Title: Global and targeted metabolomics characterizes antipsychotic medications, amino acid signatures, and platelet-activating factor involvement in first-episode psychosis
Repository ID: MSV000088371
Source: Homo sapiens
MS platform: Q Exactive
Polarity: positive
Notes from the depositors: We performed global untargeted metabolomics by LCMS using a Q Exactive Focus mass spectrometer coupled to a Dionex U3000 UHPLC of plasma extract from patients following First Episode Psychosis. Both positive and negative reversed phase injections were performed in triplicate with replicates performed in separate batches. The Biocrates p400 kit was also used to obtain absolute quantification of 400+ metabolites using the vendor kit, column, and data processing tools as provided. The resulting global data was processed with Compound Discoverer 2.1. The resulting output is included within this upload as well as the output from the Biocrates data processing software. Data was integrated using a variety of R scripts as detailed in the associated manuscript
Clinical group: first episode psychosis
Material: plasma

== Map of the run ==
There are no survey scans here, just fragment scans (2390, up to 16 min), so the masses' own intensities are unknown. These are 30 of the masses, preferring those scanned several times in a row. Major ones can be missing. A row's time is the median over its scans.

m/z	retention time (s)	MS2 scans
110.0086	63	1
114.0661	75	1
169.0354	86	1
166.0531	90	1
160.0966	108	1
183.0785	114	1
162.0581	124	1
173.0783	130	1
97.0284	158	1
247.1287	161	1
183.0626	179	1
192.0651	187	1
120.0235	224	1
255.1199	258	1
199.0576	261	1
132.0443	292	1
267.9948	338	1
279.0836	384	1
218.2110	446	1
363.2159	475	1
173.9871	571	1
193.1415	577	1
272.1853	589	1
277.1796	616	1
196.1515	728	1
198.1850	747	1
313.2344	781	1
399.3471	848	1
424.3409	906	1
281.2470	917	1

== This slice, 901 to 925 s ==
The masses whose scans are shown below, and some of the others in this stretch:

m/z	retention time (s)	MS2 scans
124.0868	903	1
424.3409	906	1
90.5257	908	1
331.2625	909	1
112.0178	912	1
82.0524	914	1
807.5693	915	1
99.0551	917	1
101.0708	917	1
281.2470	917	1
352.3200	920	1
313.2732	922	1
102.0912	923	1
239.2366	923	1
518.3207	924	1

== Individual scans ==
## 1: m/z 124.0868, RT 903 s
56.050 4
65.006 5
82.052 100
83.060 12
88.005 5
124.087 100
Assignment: Likely formula C6H9N3 ([M+H]+, ion C6H10N3+). (p = 0.91).
Peak formulas, by exact mass:
56.050: C3H6N+ (C3H4N2 lost)
83.060: C4H7N2+ (C2H3N lost)
124.087: C6H10N3+ precursor
Chance of each structure for C6H9N3 [M+H]+:
N-(3H-pyridazin-2-ylmethyl)methanimine, C=NCN1CC=CC=N1 (0.20)
1-methyldiazepin-4-amine, CN1C=CC=C(N)C=N1 (0.05)
5-methyl-6,7-dihydroimidazo[1,2-b]pyrazole, CN1CCc2nccn21 (0.03)
other (0.72)

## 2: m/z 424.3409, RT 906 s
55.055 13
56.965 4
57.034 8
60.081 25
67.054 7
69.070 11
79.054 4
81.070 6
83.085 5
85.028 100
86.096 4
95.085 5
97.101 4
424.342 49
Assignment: Ion formula C25H46NO4+; adduct and structure open. (p = 1.00). Likely class: Fatty Acyls.
Peak formulas, by exact mass:
55.055: C4H7+
57.034: C3H5O+
60.081: C3H10N+
67.054: C5H7+
69.070: C5H9+
79.054: C6H7+
81.070: C6H9+
83.085: C6H11+
85.028: C4H5O2+
95.085: C7H11+
424.342: C25H46NO4+ precursor

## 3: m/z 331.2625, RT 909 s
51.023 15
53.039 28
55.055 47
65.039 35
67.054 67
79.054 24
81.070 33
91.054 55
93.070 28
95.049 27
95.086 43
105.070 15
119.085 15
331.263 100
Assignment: Ion formula C22H35O2+; adduct and structure open. (p = 1.00).
Peak formulas, by exact mass:
51.023: C4H3+
53.039: C4H5+
55.055: C4H7+
65.039: C5H5+
67.054: C5H7+
79.054: C6H7+
81.070: C6H9+
91.054: C7H7+
93.070: C7H9+
95.049: C6H7O+
95.086: C7H11+
105.070: C8H9+
119.085: C9H11+
331.263: C22H35O2+ precursor

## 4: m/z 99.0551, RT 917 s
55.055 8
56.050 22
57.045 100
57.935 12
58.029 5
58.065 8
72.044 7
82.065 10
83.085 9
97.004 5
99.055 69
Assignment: Likely formula C4H6N2O ([M+H]+, ion C4H7N2O+). (p = 0.91).
Peak formulas, by exact mass:
56.050: C3H6N+ (HNCO lost)
57.045: C2H5N2+ (C2H2O lost)
58.029: C2H4NO+ (C2H3N lost)
72.044: C3H6NO+ (HCN lost)
99.055: C4H7N2O+ precursor
Chance of each structure:
N-cyano-N-methylacetamide, CC(=O)N(C)C#N as [M+H]+ (0.06)
CC(=O)NNC(C)=O as [M+H-H2O]+ (0.06)
other (0.88)

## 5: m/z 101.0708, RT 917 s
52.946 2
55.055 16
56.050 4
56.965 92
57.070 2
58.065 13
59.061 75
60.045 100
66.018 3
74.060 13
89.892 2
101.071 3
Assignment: Ion formula C4H9N2O+; adduct and structure open. (p = 0.95).
Peak formulas, by exact mass:
56.050: C3H6N+ (CH3NO lost)
58.065: C3H8N+ (HNCO lost)
59.061: C2H7N2+ (C2H2O lost)
60.045: C2H6NO+ (C2H3N lost)
74.060: C3H8NO+ (HCN lost)
101.071: C4H9N2O+ precursor

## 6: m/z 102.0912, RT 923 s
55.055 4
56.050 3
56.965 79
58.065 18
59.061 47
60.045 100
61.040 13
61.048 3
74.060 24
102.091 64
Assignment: Ion formula C5H12NO+; adduct and structure open. (p = 0.99).
Peak formulas, by exact mass:
58.065: C3H8N+ (C2H4O lost)
60.045: C2H6NO+ (C3H6 lost)
74.060: C3H8NO+ (C2H4 lost)
102.091: C5H12NO+ precursor

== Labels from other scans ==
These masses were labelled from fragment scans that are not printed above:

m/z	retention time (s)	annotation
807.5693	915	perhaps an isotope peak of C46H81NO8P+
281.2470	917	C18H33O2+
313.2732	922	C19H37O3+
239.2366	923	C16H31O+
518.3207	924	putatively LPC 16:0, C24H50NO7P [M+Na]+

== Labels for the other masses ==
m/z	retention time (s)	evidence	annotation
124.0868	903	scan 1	probably C6H9N3 [M+H]+
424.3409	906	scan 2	C25H46NO4+
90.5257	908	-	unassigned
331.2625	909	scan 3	C22H35O2+
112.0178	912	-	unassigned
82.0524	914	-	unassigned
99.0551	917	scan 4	probably C4H6N2O [M+H]+
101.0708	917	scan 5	C4H9N2O+
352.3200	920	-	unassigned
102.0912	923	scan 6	C5H12NO+